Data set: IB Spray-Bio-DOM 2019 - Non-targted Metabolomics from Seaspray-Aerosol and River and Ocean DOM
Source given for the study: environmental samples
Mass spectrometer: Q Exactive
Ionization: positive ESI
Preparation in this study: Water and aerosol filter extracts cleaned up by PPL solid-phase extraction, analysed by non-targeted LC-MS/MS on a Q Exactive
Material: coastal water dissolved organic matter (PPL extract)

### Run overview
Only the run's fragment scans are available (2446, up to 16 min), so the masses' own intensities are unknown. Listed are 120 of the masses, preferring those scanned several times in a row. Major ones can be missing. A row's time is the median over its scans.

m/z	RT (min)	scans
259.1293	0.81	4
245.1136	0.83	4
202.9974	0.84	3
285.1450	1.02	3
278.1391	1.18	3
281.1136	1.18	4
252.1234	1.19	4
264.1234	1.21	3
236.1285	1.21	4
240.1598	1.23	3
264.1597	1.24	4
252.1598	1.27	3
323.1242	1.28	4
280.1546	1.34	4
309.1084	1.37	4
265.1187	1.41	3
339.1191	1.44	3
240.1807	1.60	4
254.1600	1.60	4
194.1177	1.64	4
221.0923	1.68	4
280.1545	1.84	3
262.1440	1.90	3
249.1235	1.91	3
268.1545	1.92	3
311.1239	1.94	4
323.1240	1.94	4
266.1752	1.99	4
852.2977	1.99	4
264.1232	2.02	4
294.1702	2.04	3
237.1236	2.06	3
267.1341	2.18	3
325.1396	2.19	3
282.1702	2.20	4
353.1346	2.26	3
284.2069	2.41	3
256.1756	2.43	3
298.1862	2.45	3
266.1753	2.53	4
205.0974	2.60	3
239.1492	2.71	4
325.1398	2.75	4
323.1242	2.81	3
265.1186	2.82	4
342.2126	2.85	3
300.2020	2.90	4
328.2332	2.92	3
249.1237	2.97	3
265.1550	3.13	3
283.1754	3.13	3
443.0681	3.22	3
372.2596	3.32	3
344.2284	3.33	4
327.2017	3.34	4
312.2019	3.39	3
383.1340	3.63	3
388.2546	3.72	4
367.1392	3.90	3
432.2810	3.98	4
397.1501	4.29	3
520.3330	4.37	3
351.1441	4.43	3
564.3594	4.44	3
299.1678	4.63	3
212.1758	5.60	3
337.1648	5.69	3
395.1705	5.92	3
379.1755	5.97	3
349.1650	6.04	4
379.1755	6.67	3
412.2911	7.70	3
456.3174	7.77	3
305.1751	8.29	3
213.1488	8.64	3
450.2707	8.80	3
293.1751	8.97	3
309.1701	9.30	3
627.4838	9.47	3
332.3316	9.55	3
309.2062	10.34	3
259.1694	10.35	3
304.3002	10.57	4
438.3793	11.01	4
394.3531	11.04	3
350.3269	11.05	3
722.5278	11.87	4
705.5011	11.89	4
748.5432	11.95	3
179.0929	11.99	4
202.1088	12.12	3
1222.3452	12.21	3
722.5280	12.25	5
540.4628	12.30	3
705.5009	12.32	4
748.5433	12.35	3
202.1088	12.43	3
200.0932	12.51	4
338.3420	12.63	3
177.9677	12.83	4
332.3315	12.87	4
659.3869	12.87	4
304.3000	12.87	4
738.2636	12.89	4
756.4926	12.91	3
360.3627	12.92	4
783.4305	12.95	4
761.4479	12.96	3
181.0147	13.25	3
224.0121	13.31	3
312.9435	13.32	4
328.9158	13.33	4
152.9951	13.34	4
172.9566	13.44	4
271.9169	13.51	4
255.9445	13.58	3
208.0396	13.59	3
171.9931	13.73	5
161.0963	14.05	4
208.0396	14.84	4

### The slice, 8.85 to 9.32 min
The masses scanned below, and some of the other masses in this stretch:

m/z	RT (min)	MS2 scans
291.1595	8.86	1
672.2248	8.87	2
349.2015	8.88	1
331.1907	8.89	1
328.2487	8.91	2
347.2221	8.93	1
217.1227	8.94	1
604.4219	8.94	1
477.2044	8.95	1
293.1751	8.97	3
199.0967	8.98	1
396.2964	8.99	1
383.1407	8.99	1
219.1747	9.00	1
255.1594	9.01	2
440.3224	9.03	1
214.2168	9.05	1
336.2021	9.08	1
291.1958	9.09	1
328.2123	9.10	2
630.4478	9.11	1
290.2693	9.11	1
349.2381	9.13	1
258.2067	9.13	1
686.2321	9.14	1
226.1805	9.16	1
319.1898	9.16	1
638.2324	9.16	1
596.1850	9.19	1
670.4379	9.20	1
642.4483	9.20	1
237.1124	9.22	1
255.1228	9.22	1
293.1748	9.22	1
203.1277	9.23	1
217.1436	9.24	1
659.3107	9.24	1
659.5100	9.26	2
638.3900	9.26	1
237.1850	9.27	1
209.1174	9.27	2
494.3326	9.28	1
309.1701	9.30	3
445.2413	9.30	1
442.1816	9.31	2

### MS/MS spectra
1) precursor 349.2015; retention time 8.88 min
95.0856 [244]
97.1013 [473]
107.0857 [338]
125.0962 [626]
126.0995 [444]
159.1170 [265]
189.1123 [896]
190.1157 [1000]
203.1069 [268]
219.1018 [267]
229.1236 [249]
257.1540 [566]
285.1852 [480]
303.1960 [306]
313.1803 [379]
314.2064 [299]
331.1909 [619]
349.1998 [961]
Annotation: Ion C20H29O5+, likely [M+H]+ of C20H28O5; structure open.
Annotated peaks: m/z 95.0856 C7H11+; m/z 97.1013 C7H13+; m/z 107.0857 C8H11+; m/z 125.0962 C8H13O+; m/z 159.1170 C12H15+ (C8H14O5 lost); m/z 189.1123 C9H17O4+ (C11H12O lost); m/z 203.1069 C13H15O2+ (C7H14O3 lost); m/z 219.1018 C13H15O3+ (C7H14O2 lost); m/z 229.1236 C15H17O2+ (C5H12O3 lost); m/z 257.1540 C17H21O2+ (C3H8O3 lost); m/z 285.1852 C19H25O2+ (CH2O2 + H2O lost); m/z 303.1960 C19H27O3+ (CH2O2 lost); m/z 313.1803 C20H25O3+ (2 H2O lost); m/z 331.1909 C20H27O4+ (H2O lost); m/z 349.1998 precursor

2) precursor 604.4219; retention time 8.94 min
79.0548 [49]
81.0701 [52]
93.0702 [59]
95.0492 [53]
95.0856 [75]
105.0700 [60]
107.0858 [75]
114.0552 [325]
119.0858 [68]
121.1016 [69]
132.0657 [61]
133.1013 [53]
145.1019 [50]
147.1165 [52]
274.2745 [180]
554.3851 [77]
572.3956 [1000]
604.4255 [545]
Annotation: Losses from the precursor: CH4O to 572.3956. Tentative formulas, best first: C35H58NO7+ 0.84. Assuming C35H58NO7+: peaks explained: 572.3956 C34H54NO6+, 554.3851 C34H52NO5+, 274.2745 C16H36NO2+, 147.1165 C11H15+, 145.1019 C11H13+, 133.1013 C10H13+, 121.1016 C9H13+, 119.0858 C9H11+, 107.0858 C8H11+, 105.0700 C8H9+, 95.0856 C7H11+, 95.0492 C6H7O+, 93.0702 C7H9+, 81.0701 C6H9+, 79.0548 C6H7+.

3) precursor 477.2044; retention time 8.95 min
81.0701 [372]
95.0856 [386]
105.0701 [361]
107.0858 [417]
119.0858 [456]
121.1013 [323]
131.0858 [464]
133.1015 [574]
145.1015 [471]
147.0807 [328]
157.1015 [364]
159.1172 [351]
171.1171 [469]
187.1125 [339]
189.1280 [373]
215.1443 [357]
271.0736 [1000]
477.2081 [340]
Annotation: By mass alone: 171.1171 C13H15+, 159.1172 C12H15+, 157.1015 C12H13+, 145.1015 C11H13+, 133.1015 C10H13+, 131.0858 C10H11+, 121.1013 C9H13+, 119.0858 C9H11+, 107.0858 C8H11+, 105.0701 C8H9+, 95.0856 C7H11+, 81.0701 C6H9+.

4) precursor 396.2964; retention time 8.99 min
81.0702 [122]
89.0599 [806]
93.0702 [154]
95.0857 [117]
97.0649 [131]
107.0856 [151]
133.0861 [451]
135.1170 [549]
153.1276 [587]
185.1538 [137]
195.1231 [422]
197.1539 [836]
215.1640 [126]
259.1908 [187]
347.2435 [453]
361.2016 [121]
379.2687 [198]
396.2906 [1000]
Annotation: Tentative formulas, best first: C19H42NO7+ 0.75. The first would be C19H38O7 as [M+NH4]+. Assuming C19H42NO7+: assigned ions: 379.2687 C19H39O7+, 347.2435 C18H35O6+, 215.1640 C12H23O3+, 197.1539 C12H21O2+, 195.1231 C8H19O5+, 185.1538 C11H21O2+, 153.1276 C10H17O+, 135.1170 C10H15+, 133.0861 C6H13O3+, 107.0856 C8H11+, 97.0649 C6H9O+, 95.0857 C7H11+, 93.0702 C7H9+, 89.0599 C4H9O2+, 81.0702 C6H9+.

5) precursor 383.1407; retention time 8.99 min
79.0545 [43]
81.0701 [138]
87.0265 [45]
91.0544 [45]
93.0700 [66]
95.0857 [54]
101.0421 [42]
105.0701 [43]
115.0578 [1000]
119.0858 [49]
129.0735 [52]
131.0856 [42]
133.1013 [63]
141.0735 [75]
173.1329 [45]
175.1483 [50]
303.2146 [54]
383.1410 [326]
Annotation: By mass alone: 133.1013 C10H13+, 95.0857 C7H11+, 93.0700 C7H9+, 81.0701 C6H9+.

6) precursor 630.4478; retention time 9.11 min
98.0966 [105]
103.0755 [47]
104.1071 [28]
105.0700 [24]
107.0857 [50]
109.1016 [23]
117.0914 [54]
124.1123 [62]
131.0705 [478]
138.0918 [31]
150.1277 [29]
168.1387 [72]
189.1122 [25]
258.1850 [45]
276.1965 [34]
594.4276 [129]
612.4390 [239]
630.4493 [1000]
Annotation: Best ion formula, uncertain: C36H60N3O6+.
Possible structures (probability): CCC1C=CCCC2(CC3CCC4C(C(=O)OCCCCCCCCCCCCCC(=O)O)C5(CCCC(C)O5)NC(=[N+]34)N2)O1 as [M+H]+: 7%; CC1NC(CC(CC=O)C2CCCC(CO)CCC(O)(CC(=O)O)CNC3(C)CCNC(Cc4cccc(c4)C2)C3)CCC1O as [M+H]+ (in silico): 5%; other: 88%
Annotated peaks: m/z 98.0966 C6H12N+; m/z 103.0755 C5H11O2+; m/z 104.1071 C5H14NO+; m/z 105.0700 C8H9+; m/z 107.0857 C8H11+; m/z 109.1016 C8H13+; m/z 117.0914 C6H13O2+; m/z 124.1123 C8H14N+; m/z 131.0705 C6H11O3+; m/z 138.0918 C8H12NO+; m/z 150.1277 C10H16N+; m/z 168.1387 C10H18NO+; m/z 189.1122 C9H17O4+; m/z 258.1850 C17H24NO+; m/z 276.1965 C17H26NO2+; m/z 594.4276 C36H56N3O4+ (2 H2O lost); m/z 612.4390 C36H58N3O5+ (H2O lost); m/z 630.4493 precursor

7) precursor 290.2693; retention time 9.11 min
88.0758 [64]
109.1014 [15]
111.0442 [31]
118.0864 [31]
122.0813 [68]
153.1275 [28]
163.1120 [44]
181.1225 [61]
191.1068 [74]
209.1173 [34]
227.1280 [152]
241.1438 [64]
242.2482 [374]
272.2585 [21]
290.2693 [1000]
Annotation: Best ion formula, uncertain: C16H36NO3+.
Annotated peaks: m/z 88.0758 C4H10NO+; m/z 109.1014 C8H13+; m/z 118.0864 C5H12NO2+ (C11H24O lost); m/z 122.0813 C4H12NO3+ (C12H24 lost); m/z 153.1275 C10H17O+; m/z 242.2482 C15H32NO+ (CH4O2 lost); m/z 272.2585 C16H34NO2+ (H2O lost); m/z 290.2693 precursor

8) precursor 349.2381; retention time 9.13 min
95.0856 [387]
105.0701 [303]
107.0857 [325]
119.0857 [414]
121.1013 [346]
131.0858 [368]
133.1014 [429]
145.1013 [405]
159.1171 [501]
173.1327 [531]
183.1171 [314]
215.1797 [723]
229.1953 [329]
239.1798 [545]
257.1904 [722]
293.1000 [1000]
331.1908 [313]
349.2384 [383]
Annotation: The ion is C21H33O4+.
Annotated peaks: m/z 95.0856 C7H11+; m/z 105.0701 C8H9+; m/z 107.0857 C8H11+; m/z 119.0857 C9H11+; m/z 121.1013 C9H13+; m/z 131.0858 C10H11+; m/z 133.1014 C10H13+; m/z 145.1013 C11H13+; m/z 159.1171 C12H15+ (C9H18O4 lost); m/z 173.1327 C13H17+ (C8H16O4 lost); m/z 183.1171 C14H15+; m/z 215.1797 C16H23+ (C5H10O4 lost); m/z 229.1953 C17H25+ (C4H8O4 lost); m/z 239.1798 C18H23+; m/z 257.1904 C18H25O+ (C3H8O3 lost); m/z 349.2384 precursor

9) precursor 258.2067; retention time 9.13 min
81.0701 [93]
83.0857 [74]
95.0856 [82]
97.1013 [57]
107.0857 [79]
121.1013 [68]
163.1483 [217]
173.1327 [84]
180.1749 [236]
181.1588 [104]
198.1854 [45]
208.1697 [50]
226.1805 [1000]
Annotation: Ion C14H28NO3+, likely [M+H]+ of C14H27NO3; structure open. Likely class: Fatty Acyls.
Possible structures for C14H27NO3 [M+H]+ (probability): COC(=O)CCCCCCCCCCCC(N)=O (in silico): 9%; 14-amino-14-oxotetradecanoic acid, NC(=O)CCCCCCCCCCCCC(=O)O (in silico): 3%; other: 88%
Annotated peaks: m/z 81.0701 C6H9+ (C8H19NO3 lost); m/z 83.0857 C6H11+ (C8H17NO3 lost); m/z 95.0856 C7H11+ (C7H17NO3 lost); m/z 97.1013 C7H13+ (C7H15NO3 lost); m/z 107.0857 C8H11+; m/z 121.1013 C9H13+; m/z 163.1483 C12H19+; m/z 173.1327 C13H17+; m/z 180.1749 C12H22N+ (C2H6O3 lost); m/z 181.1588 C12H21O+ (C2H7NO2 lost); m/z 198.1854 C12H24NO+ (C2H4O2 lost); m/z 208.1697 C13H22NO+; m/z 226.1805 C13H24NO2+ (CH4O lost)

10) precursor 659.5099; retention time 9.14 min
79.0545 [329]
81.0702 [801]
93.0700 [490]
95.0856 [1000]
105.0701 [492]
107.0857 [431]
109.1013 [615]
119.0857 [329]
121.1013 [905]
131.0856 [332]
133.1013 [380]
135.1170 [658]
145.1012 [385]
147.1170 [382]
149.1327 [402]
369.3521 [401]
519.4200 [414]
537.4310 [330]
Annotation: By mass alone: 149.1327 C11H17+, 147.1170 C11H15+, 145.1012 C11H13+, 135.1170 C10H15+, 133.1013 C10H13+, 131.0856 C10H11+, 121.1013 C9H13+, 119.0857 C9H11+, 109.1013 C8H13+, 107.0857 C8H11+, 105.0701 C8H9+, 95.0856 C7H11+, 93.0700 C7H9+, 81.0702 C6H9+, 79.0545 C6H7+.

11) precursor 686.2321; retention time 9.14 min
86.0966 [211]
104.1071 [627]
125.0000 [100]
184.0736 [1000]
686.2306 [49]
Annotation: By mass alone: 104.1071 C5H14NO+, 86.0966 C5H12N+. Possible markers: 104.1071 (choline).

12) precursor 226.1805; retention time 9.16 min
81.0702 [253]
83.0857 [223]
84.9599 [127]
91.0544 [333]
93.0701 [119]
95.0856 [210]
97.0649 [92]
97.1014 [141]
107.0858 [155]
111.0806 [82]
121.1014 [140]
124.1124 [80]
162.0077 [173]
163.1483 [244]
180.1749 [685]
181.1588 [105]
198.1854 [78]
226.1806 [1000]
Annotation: Level 3: related to the [M+H-H2O]+ ion of Brassylic acid, O=C(O)CCCCCCCCCCCC(=O)O, with +HN -O (-0.9840 Da). 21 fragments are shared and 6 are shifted. Ion formula C13H24NO2+. The formula is firmer than the structure.
Annotated peaks: m/z 81.0702 C6H9+ (C7H15NO2 lost); m/z 83.0857 C6H11+ (C7H13NO2 lost); m/z 91.0544 C7H7+; m/z 93.0701 C7H9+ (C6H15NO2 lost); m/z 95.0856 C7H11+ (C6H13NO2 lost); m/z 97.0649 C6H9O+ (C7H15NO lost); m/z 97.1014 C7H13+ (C6H11NO2 lost); m/z 107.0858 C8H11+ (C5H13NO2 lost); m/z 111.0806 C7H11O+ (C6H13NO lost); m/z 121.1014 C9H13+ (C4H11NO2 lost); m/z 124.1124 C8H14N+ (C5H10O2 lost); m/z 163.1483 C12H19+ (CH5NO2 lost); m/z 180.1749 C12H22N+ (CH2O2 lost); m/z 181.1588 C12H21O+ (CH3NO lost); m/z 226.1806 precursor

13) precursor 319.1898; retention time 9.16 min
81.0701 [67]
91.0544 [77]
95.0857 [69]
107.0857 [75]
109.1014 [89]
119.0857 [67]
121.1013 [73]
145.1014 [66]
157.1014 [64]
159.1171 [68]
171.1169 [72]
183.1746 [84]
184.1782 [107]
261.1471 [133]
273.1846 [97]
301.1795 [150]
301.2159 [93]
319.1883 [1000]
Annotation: Losses from the precursor: H2O to 301.1795, CH2O2 to 273.1846. By mass alone: 171.1169 C13H15+, 159.1171 C12H15+, 157.1014 C12H13+, 145.1014 C11H13+, 121.1013 C9H13+, 119.0857 C9H11+, 109.1014 C8H13+, 107.0857 C8H11+, 95.0857 C7H11+, 91.0544 C7H7+, 81.0701 C6H9+. Possible markers: 91.0544 (benzyl or tropylium).

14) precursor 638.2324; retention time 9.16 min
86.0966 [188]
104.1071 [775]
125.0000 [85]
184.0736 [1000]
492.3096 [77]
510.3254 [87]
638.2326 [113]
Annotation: By mass alone: 104.1071 C5H14NO+, 86.0966 C5H12N+. Possible markers: 104.1071 (choline). Tentative formulas, best first: C30H37N3NaO11+ 0.25.

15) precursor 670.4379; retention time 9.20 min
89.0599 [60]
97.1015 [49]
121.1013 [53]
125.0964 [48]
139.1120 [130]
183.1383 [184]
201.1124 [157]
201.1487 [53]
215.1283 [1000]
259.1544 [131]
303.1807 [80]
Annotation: Ion C32H64NO13+, likely [M+NH4]+ of C32H60O13; structure open.
Annotated peaks: m/z 89.0599 C4H9O2+; m/z 97.1015 C7H13+; m/z 121.1013 C9H13+; m/z 125.0964 C8H13O+; m/z 139.1120 C9H15O+; m/z 183.1383 C11H19O2+; m/z 201.1124 C10H17O4+; m/z 201.1487 C11H21O3+; m/z 215.1283 C11H19O4+; m/z 259.1544 C13H23O5+; m/z 303.1807 C15H27O6+

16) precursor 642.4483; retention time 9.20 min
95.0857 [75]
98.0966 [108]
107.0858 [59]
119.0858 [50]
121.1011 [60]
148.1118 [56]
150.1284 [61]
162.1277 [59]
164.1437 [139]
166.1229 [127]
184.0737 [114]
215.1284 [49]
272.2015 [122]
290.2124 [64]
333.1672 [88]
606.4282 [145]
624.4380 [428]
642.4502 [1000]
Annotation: Best ion formula, uncertain: C37H60N3O6+.
Annotated peaks: m/z 95.0857 C7H11+; m/z 98.0966 C6H12N+; m/z 107.0858 C8H11+; m/z 119.0858 C9H11+; m/z 121.1011 C9H13+; m/z 148.1118 C10H14N+; m/z 150.1284 C10H16N+; m/z 162.1277 C11H16N+; m/z 164.1437 C11H18N+; m/z 166.1229 C10H16NO+; m/z 215.1284 C11H19O4+; m/z 272.2015 C18H26NO+; m/z 290.2124 C18H28NO2+; m/z 606.4282 C37H56N3O4+ (2 H2O lost); m/z 624.4380 C37H58N3O5+ (H2O lost); m/z 642.4502 precursor

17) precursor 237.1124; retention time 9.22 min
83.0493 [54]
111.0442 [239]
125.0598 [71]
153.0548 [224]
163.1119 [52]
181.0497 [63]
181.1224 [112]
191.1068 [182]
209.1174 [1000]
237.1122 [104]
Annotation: The ion is C13H17O4+.
Annotated peaks: m/z 83.0493 C5H7O+ (C8H10O3 lost); m/z 111.0442 C6H7O2+ (C7H10O2 lost); m/z 125.0598 C7H9O2+ (C6H8O2 lost); m/z 153.0548 C8H9O3+ (C5H8O lost); m/z 163.1119 C11H15O+ (C2H2O3 lost); m/z 181.0497 C9H9O4+ (C4H8 lost); m/z 181.1224 C11H17O2+ (C2O2 lost); m/z 191.1068 C12H15O2+ (CH2O2 lost); m/z 209.1174 C12H17O3+ (CO lost); m/z 237.1122 precursor

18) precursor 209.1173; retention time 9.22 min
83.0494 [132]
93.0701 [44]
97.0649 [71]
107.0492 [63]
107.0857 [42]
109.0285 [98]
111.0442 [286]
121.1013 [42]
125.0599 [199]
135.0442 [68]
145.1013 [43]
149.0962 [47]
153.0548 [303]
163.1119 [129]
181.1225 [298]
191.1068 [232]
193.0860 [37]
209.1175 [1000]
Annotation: The ion is C12H17O3+.
Annotated peaks: m/z 83.0494 C5H7O+ (C7H10O2 lost); m/z 93.0701 C7H9+ (C5H8O3 lost); m/z 97.0649 C6H9O+ (C6H8O2 lost); m/z 107.0492 C7H7O+ (C5H10O2 lost); m/z 107.0857 C8H11+ (C4H6O3 lost); m/z 109.0285 C6H5O2+ (C6H12O lost); m/z 111.0442 C6H7O2+ (C6H10O lost); m/z 121.1013 C9H13+ (C3H4O3 lost); m/z 125.0599 C7H9O2+ (C5H8O lost); m/z 135.0442 C8H7O2+ (C4H10O lost); m/z 145.1013 C11H13+ (CH2O2 + H2O lost); m/z 149.0962 C10H13O+ (C2H4O2 lost); m/z 153.0548 C8H9O3+ (C4H8 lost); m/z 163.1119 C11H15O+ (CH2O2 lost); m/z 181.1225 C11H17O2+ (CO lost); m/z 191.1068 C12H15O2+ (H2O lost); m/z 193.0860 C11H13O3+ (CH4 lost); m/z 209.1175 precursor

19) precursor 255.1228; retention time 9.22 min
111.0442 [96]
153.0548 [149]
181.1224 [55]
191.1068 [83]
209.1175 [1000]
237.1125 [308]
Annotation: The ion is C13H19O5+.
Annotated peaks: m/z 111.0442 C6H7O2+ (C7H12O3 lost); m/z 153.0548 C8H9O3+ (C5H10O2 lost); m/z 181.1224 C11H17O2+ (C2H2O3 lost); m/z 191.1068 C12H15O2+ (CH2O2 + H2O lost); m/z 209.1175 C12H17O3+ (CH2O2 lost); m/z 237.1125 C13H17O4+ (H2O lost)

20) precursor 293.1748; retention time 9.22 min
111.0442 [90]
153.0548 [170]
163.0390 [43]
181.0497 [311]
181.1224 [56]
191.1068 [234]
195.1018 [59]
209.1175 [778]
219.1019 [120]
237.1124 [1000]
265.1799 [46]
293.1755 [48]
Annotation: Ion C17H25O4+, likely [M+H]+ of C17H24O4; structure open.
Annotated peaks: m/z 111.0442 C6H7O2+ (C11H18O2 lost); m/z 153.0548 C8H9O3+ (C9H16O lost); m/z 163.0390 C9H7O3+ (C8H18O lost); m/z 181.0497 C9H9O4+ (C8H16 lost); m/z 181.1224 C11H17O2+ (C6H8O2 lost); m/z 191.1068 C12H15O2+ (C5H10O2 lost); m/z 195.1018 C11H15O3+ (C6H10O lost); m/z 209.1175 C12H17O3+ (C5H8O lost); m/z 219.1019 C13H15O3+ (C4H10O lost); m/z 237.1124 C13H17O4+ (C4H8 lost); m/z 265.1799 C16H25O3+ (CO lost); m/z 293.1755 precursor

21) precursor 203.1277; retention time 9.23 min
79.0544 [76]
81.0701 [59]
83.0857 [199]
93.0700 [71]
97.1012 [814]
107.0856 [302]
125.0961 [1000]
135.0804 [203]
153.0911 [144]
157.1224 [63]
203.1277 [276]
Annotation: The ion is C10H19O4+. Possibly formed in the source.
Annotated peaks: m/z 79.0544 C6H7+; m/z 81.0701 C6H9+ (C4H10O4 lost); m/z 83.0857 C6H11+ (C4H8O4 lost); m/z 93.0700 C7H9+; m/z 97.1012 C7H13+ (C3H6O4 lost); m/z 107.0856 C8H11+; m/z 125.0961 C8H13O+ (C2H6O3 lost); m/z 135.0804 C9H11O+; m/z 153.0911 C9H13O2+; m/z 157.1224 C9H17O2+ (CH2O2 lost); m/z 203.1277 precursor

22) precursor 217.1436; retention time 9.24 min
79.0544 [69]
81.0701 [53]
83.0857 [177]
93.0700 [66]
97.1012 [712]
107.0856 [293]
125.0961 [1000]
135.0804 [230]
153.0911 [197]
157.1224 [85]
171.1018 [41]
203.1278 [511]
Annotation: Ion C11H21O4+, likely [M+H]+ of C11H20O4; structure open. Likely class: Fatty Acyls.
Possible structures for C11H20O4 [M+H]+ (probability): Dimethyl azelate, COC(=O)CCCCCCCC(=O)OC: 58%; 10-Methoxy-10-oxodecanoic acid, COC(=O)CCCCCCCCC(=O)O: 4%; other: 38%
Annotated peaks: m/z 79.0544 C6H7+; m/z 81.0701 C6H9+ (C5H12O4 lost); m/z 83.0857 C6H11+ (C5H10O4 lost); m/z 93.0700 C7H9+; m/z 97.1012 C7H13+ (C4H8O4 lost); m/z 107.0856 C8H11+; m/z 125.0961 C8H13O+ (C3H8O3 lost); m/z 135.0804 C9H11O+; m/z 153.0911 C9H13O2+; m/z 157.1224 C9H17O2+ (C2H4O2 lost); m/z 171.1018 C9H15O3+ (C2H6O lost); m/z 203.1278 C10H19O4+ (CH2 lost)

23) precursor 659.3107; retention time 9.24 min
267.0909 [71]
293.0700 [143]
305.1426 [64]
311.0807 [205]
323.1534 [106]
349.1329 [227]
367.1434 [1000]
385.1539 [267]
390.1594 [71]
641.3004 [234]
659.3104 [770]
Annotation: Losses from the precursor: H2O to 641.3004. Tentative formulas, best first: C33H47N4O8S+ 0.10.

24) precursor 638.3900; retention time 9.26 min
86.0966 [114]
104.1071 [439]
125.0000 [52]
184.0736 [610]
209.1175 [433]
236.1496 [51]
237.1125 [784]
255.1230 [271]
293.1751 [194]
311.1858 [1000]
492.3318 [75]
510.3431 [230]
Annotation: Tentative formulas, best first: C34H56NO10+ 0.79. Assuming C34H56NO10+: fragment formulas: 510.3431 C28H48NO7+, 492.3318 C28H46NO6+, 311.1858 C17H27O5+, 293.1751 C17H25O4+, 255.1230 C13H19O5+, 237.1125 C13H17O4+, 236.1496 C10H22NO5+, 209.1175 C12H17O3+.

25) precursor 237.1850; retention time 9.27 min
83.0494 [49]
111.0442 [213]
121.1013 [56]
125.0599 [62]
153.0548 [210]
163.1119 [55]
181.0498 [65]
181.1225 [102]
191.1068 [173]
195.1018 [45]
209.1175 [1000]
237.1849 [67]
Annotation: Ion C15H25O2+, likely [M+H]+ of C15H24O2; structure open. Some main peaks are unassigned, so the spectrum may be mixed.

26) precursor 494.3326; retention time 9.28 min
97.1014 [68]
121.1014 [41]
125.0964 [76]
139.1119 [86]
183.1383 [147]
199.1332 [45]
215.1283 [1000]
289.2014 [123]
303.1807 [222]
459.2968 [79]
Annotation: Ion C24H48NO9+, likely [M+NH4]+ of C24H44O9; structure open.
Annotated peaks: m/z 97.1014 C7H13+; m/z 121.1014 C9H13+; m/z 125.0964 C8H13O+; m/z 139.1119 C9H15O+; m/z 183.1383 C11H19O2+; m/z 199.1332 C11H19O3+; m/z 215.1283 C11H19O4+; m/z 289.2014 C15H29O5+; m/z 303.1807 C15H27O6+ (C9H21NO3 lost); m/z 459.2968 C24H43O8+ (H2O + NH3 lost)

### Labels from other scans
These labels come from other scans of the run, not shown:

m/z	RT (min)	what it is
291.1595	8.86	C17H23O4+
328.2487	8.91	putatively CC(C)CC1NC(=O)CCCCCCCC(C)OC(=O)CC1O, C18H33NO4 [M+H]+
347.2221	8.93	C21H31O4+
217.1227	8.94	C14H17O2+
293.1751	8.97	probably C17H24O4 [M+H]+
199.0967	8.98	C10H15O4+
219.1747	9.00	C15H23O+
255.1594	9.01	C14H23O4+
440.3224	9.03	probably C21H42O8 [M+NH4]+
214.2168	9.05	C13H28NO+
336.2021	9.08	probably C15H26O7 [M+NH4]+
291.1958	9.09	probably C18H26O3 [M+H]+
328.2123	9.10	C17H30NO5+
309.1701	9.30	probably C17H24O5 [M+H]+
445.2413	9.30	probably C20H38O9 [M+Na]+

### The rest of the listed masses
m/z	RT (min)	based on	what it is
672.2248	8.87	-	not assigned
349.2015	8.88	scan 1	probably C20H28O5 [M+H]+
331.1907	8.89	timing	probably [M+H-H2O]+ of the molecule that gives 349.2015 (C20H28O5)
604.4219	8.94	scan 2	not assigned
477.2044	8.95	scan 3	not assigned
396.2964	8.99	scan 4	not assigned
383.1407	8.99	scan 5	not assigned
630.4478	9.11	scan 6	tentatively C36H60N3O6+
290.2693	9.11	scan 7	tentatively C16H36NO3+
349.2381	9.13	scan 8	C21H33O4+
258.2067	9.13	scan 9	probably C14H27NO3 [M+H]+
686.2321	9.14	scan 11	not assigned
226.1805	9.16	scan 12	C13H24NO2+
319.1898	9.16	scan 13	not assigned
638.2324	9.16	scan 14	not assigned
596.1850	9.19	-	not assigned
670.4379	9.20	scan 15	probably C32H60O13 [M+NH4]+
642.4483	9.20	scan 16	tentatively C37H60N3O6+
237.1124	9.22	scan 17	C13H17O4+
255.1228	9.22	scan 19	C13H19O5+
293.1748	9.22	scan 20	probably C17H24O4 [M+H]+
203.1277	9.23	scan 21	C10H19O4+
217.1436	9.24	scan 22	probably C11H20O4 [M+H]+
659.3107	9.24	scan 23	not assigned
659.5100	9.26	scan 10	not assigned
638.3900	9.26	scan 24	not assigned
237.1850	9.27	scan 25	probably C15H24O2 [M+H]+ (the spectrum may be mixed)
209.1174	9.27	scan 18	C12H17O3+
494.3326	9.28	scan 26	probably C24H44O9 [M+NH4]+
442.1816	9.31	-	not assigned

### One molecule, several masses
- At 8.88 min, 2 masses probably come from one molecule, C20H28O5: 349.2015 [M+H]+ and 331.1907 [M+H-H2O]+.